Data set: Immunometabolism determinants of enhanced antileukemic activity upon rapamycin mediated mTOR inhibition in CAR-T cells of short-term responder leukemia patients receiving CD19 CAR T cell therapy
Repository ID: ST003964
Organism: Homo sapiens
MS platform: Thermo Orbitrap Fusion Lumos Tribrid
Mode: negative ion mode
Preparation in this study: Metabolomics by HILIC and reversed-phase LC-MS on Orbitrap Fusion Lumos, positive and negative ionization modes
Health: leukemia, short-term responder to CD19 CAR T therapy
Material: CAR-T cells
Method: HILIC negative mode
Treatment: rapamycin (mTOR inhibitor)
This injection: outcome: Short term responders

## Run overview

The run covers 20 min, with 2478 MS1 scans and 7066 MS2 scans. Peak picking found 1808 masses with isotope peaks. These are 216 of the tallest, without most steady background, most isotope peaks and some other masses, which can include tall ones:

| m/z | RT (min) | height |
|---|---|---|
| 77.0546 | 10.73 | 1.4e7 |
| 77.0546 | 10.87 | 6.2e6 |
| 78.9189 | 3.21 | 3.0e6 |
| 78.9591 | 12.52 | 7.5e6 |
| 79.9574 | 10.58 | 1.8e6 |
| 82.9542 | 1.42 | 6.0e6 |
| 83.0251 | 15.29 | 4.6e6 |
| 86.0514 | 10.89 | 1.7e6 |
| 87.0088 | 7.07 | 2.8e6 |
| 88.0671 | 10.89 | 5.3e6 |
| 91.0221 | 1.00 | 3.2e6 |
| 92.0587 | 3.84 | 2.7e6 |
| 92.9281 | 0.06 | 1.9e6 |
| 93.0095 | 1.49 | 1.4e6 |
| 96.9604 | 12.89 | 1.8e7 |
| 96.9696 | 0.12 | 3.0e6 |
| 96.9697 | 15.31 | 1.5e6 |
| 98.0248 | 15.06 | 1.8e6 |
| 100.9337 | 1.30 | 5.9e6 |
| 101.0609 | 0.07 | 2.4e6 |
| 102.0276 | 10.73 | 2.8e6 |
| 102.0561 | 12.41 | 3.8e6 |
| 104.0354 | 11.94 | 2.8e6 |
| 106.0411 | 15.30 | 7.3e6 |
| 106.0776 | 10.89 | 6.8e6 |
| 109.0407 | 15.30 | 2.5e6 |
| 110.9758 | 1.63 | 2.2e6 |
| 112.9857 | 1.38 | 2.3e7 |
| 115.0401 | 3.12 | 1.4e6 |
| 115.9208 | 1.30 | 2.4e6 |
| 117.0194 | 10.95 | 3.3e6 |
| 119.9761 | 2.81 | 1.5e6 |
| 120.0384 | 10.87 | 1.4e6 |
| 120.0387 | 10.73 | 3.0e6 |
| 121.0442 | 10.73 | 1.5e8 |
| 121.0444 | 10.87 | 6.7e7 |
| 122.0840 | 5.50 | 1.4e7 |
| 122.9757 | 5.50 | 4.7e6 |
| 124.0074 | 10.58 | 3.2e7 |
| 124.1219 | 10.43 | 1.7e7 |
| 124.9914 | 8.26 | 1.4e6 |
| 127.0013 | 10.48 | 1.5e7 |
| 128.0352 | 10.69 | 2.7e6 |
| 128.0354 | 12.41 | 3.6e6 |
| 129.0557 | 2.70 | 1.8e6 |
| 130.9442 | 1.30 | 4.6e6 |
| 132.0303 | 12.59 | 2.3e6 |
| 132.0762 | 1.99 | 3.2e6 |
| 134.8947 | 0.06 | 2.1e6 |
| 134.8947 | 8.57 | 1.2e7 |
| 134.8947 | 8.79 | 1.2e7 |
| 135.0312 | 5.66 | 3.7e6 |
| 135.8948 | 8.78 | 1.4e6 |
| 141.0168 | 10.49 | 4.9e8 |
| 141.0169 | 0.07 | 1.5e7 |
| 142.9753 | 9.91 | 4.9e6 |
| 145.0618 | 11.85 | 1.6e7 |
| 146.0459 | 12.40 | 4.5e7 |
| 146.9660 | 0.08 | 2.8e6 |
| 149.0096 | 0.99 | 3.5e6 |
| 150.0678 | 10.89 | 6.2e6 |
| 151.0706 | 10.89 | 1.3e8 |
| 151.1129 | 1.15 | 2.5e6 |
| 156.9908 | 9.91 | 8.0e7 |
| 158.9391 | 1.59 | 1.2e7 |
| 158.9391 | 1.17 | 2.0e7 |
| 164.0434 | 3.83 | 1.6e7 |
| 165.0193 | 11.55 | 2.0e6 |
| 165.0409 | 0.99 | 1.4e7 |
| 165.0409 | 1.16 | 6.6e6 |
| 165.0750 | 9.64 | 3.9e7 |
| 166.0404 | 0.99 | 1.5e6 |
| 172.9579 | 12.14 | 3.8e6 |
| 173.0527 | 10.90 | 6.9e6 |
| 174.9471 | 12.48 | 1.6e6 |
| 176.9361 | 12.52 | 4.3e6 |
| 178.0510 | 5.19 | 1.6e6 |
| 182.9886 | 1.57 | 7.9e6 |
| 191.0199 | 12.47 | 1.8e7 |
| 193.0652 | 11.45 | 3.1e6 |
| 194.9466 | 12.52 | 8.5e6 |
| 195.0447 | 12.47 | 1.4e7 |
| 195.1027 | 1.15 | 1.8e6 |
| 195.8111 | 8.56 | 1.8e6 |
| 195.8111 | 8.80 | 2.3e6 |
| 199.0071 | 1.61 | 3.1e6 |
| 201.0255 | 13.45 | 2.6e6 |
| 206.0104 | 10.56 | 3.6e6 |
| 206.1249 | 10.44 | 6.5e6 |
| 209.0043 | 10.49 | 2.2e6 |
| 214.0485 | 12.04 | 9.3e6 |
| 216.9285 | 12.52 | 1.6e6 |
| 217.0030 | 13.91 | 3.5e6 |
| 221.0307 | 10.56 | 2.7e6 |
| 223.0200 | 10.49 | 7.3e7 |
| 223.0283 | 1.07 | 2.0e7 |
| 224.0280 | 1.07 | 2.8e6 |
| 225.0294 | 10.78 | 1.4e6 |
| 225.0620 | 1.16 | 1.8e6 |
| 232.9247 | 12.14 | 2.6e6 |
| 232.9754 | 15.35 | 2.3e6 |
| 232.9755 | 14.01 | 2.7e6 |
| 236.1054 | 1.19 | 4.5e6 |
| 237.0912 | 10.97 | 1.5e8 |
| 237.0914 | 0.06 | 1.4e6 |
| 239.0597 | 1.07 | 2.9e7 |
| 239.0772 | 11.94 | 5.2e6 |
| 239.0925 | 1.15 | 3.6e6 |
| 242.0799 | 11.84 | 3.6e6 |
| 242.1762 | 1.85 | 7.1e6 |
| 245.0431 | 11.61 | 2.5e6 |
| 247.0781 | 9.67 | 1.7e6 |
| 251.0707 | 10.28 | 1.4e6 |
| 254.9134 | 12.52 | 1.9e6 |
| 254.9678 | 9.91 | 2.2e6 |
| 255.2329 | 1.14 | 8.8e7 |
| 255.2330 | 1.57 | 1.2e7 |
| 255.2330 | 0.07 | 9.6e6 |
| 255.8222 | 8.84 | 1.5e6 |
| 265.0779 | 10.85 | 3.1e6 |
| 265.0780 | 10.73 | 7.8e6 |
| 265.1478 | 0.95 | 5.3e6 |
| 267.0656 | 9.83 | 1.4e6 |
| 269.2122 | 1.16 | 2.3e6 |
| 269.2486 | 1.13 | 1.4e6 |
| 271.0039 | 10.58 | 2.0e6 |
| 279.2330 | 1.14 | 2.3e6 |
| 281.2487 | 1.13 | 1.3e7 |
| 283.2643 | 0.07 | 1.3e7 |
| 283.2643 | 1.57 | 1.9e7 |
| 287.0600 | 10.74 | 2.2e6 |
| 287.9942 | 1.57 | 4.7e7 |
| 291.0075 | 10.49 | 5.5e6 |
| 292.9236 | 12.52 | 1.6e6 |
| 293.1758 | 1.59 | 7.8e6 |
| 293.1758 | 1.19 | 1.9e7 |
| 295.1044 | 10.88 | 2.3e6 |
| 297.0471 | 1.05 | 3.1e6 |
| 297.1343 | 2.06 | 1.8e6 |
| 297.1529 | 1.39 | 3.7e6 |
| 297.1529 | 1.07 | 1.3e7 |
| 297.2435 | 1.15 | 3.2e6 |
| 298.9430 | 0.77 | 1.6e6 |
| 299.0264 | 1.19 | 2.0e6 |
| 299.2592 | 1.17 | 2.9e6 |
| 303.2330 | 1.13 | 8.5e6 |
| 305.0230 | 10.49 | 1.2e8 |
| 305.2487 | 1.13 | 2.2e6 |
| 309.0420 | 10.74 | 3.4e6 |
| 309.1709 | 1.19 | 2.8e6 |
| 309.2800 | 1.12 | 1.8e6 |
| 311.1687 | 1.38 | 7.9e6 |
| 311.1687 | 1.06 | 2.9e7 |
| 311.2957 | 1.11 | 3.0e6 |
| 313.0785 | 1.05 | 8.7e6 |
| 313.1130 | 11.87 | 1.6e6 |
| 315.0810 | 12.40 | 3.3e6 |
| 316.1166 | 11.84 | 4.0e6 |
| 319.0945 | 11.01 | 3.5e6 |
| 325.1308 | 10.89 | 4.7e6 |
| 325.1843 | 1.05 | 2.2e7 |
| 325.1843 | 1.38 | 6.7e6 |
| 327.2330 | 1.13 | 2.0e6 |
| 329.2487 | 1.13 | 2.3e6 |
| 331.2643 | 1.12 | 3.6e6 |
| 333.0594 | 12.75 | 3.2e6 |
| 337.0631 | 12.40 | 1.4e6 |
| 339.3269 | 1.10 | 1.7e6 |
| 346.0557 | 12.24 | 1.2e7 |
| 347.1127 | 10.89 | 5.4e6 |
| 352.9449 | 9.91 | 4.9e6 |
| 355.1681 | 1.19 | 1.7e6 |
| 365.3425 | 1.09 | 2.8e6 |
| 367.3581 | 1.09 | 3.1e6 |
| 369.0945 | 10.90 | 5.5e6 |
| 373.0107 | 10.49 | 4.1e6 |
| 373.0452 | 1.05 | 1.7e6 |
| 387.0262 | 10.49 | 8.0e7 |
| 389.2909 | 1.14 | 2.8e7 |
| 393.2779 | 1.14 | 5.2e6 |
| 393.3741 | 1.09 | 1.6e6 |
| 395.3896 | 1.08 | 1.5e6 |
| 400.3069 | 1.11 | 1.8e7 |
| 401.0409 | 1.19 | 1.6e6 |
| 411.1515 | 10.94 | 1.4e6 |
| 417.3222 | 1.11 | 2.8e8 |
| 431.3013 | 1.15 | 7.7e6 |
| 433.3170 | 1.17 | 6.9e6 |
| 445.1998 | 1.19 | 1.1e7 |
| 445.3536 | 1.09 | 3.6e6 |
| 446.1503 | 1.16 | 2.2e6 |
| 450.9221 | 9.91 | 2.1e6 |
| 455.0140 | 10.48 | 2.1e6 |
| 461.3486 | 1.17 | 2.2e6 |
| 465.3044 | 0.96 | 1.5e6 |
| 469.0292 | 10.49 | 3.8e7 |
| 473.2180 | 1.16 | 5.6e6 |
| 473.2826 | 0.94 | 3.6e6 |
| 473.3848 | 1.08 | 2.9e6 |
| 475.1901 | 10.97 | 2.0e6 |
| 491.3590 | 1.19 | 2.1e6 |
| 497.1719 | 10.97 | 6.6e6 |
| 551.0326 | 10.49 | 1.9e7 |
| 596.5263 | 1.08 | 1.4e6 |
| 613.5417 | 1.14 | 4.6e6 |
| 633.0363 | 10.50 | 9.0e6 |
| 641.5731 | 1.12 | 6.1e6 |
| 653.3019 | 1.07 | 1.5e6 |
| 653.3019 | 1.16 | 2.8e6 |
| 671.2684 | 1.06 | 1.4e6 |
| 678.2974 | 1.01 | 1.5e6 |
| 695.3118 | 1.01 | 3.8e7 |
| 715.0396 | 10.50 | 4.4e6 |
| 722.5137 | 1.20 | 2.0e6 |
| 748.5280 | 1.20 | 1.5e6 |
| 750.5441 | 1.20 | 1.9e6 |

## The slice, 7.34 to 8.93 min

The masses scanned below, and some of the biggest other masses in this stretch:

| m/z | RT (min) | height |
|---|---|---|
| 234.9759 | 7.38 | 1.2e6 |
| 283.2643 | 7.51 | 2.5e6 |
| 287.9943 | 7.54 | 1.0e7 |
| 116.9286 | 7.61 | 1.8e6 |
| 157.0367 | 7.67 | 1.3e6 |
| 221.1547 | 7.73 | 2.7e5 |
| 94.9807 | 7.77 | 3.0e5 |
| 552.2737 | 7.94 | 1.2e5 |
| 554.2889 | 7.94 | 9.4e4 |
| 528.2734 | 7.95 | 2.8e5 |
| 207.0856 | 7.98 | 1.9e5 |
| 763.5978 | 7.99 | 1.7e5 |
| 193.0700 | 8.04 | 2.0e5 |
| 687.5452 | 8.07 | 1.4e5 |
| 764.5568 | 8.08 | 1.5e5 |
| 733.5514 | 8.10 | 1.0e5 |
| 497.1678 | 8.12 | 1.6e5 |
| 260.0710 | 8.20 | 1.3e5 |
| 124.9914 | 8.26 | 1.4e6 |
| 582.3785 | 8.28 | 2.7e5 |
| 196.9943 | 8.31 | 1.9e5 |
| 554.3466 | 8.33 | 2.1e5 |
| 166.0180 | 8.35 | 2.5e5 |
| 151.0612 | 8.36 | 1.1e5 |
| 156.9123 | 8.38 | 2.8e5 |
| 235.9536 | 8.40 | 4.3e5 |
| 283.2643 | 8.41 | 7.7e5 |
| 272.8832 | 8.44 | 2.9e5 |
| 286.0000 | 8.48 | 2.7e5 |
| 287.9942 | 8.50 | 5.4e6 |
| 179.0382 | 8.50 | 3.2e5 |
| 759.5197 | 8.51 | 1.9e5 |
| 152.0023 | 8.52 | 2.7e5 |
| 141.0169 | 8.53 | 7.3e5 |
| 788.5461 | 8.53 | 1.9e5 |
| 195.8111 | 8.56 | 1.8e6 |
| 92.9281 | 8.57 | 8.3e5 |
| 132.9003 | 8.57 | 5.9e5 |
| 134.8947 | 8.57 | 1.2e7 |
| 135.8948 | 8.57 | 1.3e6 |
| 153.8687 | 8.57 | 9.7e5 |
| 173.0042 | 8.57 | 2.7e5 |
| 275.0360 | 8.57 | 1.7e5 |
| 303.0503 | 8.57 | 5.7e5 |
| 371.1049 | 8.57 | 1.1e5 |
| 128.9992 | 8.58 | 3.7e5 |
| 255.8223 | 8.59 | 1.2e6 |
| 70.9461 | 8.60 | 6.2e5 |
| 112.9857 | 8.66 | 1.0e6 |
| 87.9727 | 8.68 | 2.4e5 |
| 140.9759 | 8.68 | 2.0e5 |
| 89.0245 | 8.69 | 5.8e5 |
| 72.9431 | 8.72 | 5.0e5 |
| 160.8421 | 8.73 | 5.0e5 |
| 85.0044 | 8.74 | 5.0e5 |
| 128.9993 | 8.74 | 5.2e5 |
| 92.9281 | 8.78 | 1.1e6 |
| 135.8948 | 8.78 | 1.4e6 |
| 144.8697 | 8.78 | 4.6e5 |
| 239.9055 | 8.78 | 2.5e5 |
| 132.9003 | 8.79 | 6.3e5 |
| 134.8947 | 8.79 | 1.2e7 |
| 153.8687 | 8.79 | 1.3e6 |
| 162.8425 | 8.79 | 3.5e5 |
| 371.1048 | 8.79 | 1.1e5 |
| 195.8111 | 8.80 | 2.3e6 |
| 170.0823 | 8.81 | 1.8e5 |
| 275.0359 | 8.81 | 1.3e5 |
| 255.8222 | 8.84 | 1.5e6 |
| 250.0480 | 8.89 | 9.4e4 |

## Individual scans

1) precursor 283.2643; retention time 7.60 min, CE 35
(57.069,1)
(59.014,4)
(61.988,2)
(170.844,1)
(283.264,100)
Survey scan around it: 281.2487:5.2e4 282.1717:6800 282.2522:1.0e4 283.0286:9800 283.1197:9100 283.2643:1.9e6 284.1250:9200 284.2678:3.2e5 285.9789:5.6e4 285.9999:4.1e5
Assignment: Ion formula C18H35O2-; adduct and structure open.

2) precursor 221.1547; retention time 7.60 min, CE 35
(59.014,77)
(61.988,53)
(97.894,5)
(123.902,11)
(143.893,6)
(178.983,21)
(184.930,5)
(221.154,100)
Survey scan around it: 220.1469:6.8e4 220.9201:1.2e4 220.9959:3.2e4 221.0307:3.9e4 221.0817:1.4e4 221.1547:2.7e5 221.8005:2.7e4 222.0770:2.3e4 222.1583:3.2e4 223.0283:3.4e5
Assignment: Ion formula C14H21O2-; adduct and structure open.

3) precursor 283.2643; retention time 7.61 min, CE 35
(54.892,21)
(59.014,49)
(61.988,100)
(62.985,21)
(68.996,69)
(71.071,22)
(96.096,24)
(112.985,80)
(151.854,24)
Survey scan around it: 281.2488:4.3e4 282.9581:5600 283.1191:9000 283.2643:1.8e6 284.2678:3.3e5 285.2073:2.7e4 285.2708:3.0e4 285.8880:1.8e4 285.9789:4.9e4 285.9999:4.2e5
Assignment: Best ion formula, uncertain: C18H35O2-. Much of the strong signal is not assigned to this ion.

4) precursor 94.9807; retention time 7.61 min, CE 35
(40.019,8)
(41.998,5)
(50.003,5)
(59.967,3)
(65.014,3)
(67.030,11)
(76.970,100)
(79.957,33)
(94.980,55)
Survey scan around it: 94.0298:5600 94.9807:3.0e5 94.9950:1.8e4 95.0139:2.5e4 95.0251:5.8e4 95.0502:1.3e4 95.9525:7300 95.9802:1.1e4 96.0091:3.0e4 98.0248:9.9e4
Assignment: Best ion formula, uncertain: CH3O3S-. Possibly formed in the source.
Assigned peaks: 94.980 CH3O3S- precursor; 76.970 CHO2S-

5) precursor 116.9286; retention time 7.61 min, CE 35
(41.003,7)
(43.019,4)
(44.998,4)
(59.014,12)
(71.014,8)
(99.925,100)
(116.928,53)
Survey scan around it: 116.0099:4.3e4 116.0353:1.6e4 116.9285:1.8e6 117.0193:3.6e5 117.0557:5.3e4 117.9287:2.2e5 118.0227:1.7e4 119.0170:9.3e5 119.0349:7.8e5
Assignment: No formula scored well. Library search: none.

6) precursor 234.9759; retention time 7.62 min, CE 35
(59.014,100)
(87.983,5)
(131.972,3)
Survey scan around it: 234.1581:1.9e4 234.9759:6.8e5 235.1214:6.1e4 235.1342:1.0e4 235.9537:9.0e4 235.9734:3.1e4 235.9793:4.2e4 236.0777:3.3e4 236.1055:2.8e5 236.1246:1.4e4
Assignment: Small ions: 59.014 C2H3O2-. Tentative formulas, best first: C6H4ClN2O6-, score 0.30. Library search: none.

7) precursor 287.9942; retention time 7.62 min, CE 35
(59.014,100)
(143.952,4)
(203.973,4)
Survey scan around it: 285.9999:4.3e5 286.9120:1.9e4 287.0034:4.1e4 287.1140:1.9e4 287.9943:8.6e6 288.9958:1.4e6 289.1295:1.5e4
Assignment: Small ions: 59.014 C2H3O2-. Tentative formulas, best first: C8H8N3O5P2-, score 0.31. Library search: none.

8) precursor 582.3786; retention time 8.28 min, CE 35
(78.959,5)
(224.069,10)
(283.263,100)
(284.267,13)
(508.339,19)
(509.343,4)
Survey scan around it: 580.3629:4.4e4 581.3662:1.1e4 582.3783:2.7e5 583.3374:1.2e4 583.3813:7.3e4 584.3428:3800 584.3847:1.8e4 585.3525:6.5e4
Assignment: C26H54NO7P, seen as [M+CH3COO]-: LPC 18:0. Belongs to lysophosphatidylcholine.
Assigned peaks: 508.339 C25H51NO7P-; 283.263 C18H35O2-; 224.069 C7H15NO5P-; 78.959 O3P-

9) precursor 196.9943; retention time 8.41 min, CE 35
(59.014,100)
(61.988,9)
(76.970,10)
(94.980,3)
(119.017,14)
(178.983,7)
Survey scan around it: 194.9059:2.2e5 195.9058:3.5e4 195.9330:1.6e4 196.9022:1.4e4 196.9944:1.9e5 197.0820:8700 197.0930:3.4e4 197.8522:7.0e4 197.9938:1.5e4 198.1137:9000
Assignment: Tentative formulas, best first: C5H9O4S2-, score 0.70. The first would be C5H10O4S2 as [M-H]-. Assuming C5H9O4S2-: fragment formulas: 178.983 C5H7O3S2-, 119.017 C4H7O2S-, 76.970 CHO2S-, 59.014 C2H3O2-. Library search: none.

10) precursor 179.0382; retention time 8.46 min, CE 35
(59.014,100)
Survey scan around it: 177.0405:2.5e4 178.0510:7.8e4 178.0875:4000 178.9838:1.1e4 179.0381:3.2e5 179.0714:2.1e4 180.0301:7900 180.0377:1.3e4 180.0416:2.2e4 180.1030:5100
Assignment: Likely formula C6H12O4S ([M-H]-, ion C6H11O4S-).
Assigned peaks: 59.014 C2H3O2-

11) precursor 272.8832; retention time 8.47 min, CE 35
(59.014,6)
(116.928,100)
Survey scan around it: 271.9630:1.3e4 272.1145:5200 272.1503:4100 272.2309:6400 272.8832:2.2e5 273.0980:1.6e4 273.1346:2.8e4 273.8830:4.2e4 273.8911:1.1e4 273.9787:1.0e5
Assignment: Reads as inorganic or metal-containing ion.

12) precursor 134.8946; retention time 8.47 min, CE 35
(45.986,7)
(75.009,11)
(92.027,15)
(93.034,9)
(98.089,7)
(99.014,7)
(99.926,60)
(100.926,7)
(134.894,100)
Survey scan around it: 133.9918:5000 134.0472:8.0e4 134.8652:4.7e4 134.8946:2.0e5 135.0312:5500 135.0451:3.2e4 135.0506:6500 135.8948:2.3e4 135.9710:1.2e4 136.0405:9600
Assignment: Reads as inorganic or metal-containing ion.

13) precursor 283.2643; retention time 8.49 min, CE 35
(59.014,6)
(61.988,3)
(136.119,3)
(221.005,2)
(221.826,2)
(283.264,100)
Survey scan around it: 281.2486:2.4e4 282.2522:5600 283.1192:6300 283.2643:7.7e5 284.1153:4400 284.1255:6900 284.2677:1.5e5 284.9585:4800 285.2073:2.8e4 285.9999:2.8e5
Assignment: Ion formula C18H35O2-; adduct and structure open.

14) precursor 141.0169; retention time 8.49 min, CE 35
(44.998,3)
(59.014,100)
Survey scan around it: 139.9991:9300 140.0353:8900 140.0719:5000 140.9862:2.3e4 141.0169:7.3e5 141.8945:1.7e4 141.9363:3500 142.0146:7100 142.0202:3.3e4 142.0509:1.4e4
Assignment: Likely salt cluster ion: C4H6O4Na-.

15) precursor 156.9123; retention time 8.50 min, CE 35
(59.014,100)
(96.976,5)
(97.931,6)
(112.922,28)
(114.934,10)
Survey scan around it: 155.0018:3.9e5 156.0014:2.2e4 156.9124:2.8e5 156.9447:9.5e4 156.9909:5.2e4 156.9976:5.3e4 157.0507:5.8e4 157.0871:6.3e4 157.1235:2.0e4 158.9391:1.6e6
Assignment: No formula scored well. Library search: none. The spectrum may be mixed.

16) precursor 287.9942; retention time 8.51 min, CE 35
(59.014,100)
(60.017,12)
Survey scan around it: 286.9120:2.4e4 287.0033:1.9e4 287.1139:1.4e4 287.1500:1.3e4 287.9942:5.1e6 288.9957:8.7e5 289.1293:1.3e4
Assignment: Small ions: 59.014 C2H3O2-. Tentative formulas, best first: C8H8N3O5P2-, score 0.17. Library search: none.

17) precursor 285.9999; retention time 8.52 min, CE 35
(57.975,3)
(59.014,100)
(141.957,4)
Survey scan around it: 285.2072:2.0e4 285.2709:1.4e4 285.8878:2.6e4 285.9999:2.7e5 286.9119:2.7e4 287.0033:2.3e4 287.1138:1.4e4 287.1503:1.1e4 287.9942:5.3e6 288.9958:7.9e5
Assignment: Small ions: 59.014 C2H3O2-. Tentative formulas, best first: C5H10N3O7P2-, score 0.08. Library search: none.

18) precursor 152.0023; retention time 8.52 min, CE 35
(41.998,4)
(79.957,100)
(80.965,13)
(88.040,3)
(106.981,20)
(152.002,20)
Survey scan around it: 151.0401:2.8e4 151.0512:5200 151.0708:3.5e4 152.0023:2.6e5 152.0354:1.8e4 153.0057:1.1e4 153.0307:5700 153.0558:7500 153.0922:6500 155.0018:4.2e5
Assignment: Likely formula C3H7NO4S ([M-H]-, ion C3H6NO4S-). Likely class: Organic sulfonic acids and derivatives.
Assigned peaks: 152.002 C3H6NO4S- precursor; 106.981 C2H3O3S-; 80.965 HO3S-
Candidates for C3H7NO4S [M-H]-, with the chance of each: 19% 2-formamidoethanesulfonic acid, O=CNCCS(=O)(=O)O (in silico); 81% other

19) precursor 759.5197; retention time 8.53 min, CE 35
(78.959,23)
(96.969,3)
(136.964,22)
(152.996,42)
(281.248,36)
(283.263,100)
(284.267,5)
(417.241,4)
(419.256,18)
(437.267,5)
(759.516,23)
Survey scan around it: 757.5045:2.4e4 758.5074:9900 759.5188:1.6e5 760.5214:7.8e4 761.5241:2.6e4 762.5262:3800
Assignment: Likely formula C41H77O10P ([M-H]-, ion C41H76O10P-). Likely class: Glycerophospholipids.
Assigned peaks: 759.516 C41H76O10P- precursor; 437.267 C21H42O7P-; 419.256 C21H40O6P-; 283.263 C18H35O2-; 281.248 C18H33O2-; 152.996 C3H6O5P-; 136.964 C2H2O5P-; 78.959 O3P-

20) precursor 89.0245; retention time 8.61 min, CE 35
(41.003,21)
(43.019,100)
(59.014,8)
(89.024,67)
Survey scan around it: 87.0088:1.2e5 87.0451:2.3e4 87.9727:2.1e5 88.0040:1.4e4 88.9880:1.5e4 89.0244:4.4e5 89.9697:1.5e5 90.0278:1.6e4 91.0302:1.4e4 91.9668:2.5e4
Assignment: Ion formula C3H5O3-; adduct and structure open.
Assigned peaks: 89.024 C3H5O3- precursor; 59.014 C2H3O2-; 43.019 C2H3O-; 41.003 C2HO-

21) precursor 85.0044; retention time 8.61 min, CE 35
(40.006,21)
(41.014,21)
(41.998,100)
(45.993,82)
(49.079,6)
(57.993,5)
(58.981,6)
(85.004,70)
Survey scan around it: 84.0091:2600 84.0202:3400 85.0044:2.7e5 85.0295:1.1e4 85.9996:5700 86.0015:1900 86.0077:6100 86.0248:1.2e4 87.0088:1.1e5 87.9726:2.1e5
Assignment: Ion formula C2HN2O2-; adduct and structure open.
Assigned peaks: 85.004 C2HN2O2- precursor; 57.993 CNO2-; 41.998 CNO-

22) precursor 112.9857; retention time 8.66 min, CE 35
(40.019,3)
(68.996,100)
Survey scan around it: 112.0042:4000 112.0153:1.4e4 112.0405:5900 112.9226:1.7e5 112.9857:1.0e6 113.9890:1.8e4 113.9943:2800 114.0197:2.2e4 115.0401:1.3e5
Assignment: Ion formula C2F3O2-; adduct and structure open. Likely class: Carboxylic acids and derivatives. Possibly formed in the source.
Assigned peaks: 68.996 CF3-

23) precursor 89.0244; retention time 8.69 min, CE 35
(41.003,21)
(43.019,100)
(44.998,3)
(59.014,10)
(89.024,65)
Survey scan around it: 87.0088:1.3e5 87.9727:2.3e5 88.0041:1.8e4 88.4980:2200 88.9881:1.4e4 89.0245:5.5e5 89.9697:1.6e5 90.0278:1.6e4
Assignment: Ion formula C3H5O3-; adduct and structure open.
Assigned peaks: 89.024 C3H5O3- precursor; 59.014 C2H3O2-; 43.019 C2H3O-; 41.003 C2HO-

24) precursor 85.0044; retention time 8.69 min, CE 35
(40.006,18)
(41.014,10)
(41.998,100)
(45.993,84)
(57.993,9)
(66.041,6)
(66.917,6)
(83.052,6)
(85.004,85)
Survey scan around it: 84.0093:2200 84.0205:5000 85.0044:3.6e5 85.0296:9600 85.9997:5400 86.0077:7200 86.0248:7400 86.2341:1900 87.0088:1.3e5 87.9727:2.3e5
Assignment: Ion formula C2HN2O2-; adduct and structure open.
Assigned peaks: 85.004 C2HN2O2- precursor; 57.993 CNO2-; 41.998 CNO-

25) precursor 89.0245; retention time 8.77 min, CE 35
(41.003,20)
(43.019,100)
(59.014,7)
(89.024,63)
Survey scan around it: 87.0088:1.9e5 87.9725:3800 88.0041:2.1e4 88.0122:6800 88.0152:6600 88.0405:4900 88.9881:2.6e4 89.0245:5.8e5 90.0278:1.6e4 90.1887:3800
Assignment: Ion formula C3H5O3-; adduct and structure open.
Assigned peaks: 89.024 C3H5O3- precursor; 59.014 C2H3O2-; 43.019 C2H3O-; 41.003 C2HO-

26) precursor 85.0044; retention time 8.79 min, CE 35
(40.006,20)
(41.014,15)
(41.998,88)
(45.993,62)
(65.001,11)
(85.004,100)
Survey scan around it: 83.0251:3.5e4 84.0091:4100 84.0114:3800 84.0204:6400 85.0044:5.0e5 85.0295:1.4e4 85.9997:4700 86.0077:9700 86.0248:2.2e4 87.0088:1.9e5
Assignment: Ion formula C2HN2O2-; adduct and structure open.
Assigned peaks: 85.004 C2HN2O2- precursor; 41.998 CNO-

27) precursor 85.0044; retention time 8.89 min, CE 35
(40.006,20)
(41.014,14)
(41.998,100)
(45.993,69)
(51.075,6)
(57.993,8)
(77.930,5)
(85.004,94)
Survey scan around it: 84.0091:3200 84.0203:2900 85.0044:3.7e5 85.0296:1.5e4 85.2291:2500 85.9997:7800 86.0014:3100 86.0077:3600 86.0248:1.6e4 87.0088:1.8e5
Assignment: Ion formula C2HN2O2-; adduct and structure open.
Assigned peaks: 85.004 C2HN2O2- precursor; 57.993 CNO2-; 41.998 CNO-

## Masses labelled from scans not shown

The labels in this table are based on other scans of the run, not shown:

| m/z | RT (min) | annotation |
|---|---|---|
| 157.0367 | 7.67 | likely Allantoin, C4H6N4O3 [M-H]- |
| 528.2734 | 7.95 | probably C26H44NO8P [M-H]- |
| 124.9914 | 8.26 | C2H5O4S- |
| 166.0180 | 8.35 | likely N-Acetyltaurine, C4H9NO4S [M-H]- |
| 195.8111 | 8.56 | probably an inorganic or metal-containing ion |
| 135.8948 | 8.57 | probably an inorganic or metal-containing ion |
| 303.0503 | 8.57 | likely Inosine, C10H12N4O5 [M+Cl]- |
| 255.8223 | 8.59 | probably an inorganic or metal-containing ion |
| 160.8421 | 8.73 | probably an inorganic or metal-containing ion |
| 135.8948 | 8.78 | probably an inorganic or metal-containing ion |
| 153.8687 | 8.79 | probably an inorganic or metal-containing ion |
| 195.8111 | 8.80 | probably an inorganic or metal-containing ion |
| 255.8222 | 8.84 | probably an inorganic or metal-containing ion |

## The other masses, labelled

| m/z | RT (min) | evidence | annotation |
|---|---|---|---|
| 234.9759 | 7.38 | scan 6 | no label |
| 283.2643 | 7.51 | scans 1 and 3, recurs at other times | probably C18H35O2- (perhaps background, or a peak's tail) |
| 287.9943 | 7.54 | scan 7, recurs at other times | no label (perhaps background, or a peak's tail) |
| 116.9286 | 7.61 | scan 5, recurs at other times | no label (perhaps background, or a peak's tail) |
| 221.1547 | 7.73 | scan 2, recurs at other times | probably C14H21O2- (perhaps background, or a peak's tail) |
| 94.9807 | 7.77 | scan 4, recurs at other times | tentatively CH3O3S- (perhaps background, or a peak's tail) |
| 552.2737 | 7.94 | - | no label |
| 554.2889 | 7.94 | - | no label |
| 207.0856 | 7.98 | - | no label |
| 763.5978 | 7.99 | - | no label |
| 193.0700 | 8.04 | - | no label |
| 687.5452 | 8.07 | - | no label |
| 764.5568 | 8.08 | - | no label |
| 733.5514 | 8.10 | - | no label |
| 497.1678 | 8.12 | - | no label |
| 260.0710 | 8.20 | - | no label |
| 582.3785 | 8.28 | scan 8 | putatively LPC 18:0, C26H54NO7P [M+CH3COO]- |
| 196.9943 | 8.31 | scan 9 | no label |
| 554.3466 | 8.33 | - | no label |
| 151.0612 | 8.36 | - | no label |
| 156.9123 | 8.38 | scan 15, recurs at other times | no label (perhaps background, or a peak's tail) |
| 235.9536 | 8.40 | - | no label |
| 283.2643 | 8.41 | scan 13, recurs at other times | probably C18H35O2- (perhaps background, or a peak's tail) |
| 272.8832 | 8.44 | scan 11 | probably an inorganic or metal-containing ion |
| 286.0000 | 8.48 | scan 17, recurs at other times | no label (perhaps background, or a peak's tail) |
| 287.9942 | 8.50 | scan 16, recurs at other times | no label (perhaps background, or a peak's tail) |
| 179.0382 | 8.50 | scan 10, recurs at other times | probably C6H12O4S [M-H]- (perhaps background, or a peak's tail) |
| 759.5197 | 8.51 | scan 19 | probably C41H77O10P [M-H]- |
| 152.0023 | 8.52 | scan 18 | probably C3H7NO4S [M-H]- |
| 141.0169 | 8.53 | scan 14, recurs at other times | probably a salt cluster ion (perhaps background, or a peak's tail) |
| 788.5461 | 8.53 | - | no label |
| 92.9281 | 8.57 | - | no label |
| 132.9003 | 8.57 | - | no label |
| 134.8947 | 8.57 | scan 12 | probably an inorganic or metal-containing ion |
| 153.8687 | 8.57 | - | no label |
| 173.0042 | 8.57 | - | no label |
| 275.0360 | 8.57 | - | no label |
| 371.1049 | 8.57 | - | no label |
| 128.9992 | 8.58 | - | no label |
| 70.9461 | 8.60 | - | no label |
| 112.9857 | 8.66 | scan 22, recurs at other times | C2F3O2- (perhaps background, or a peak's tail) |
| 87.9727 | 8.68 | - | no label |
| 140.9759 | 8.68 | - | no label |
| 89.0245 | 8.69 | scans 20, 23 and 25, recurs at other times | C3H5O3- (perhaps background, or a peak's tail) |
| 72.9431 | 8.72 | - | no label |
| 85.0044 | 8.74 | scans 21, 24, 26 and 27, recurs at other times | C2HN2O2- (perhaps background, or a peak's tail) |
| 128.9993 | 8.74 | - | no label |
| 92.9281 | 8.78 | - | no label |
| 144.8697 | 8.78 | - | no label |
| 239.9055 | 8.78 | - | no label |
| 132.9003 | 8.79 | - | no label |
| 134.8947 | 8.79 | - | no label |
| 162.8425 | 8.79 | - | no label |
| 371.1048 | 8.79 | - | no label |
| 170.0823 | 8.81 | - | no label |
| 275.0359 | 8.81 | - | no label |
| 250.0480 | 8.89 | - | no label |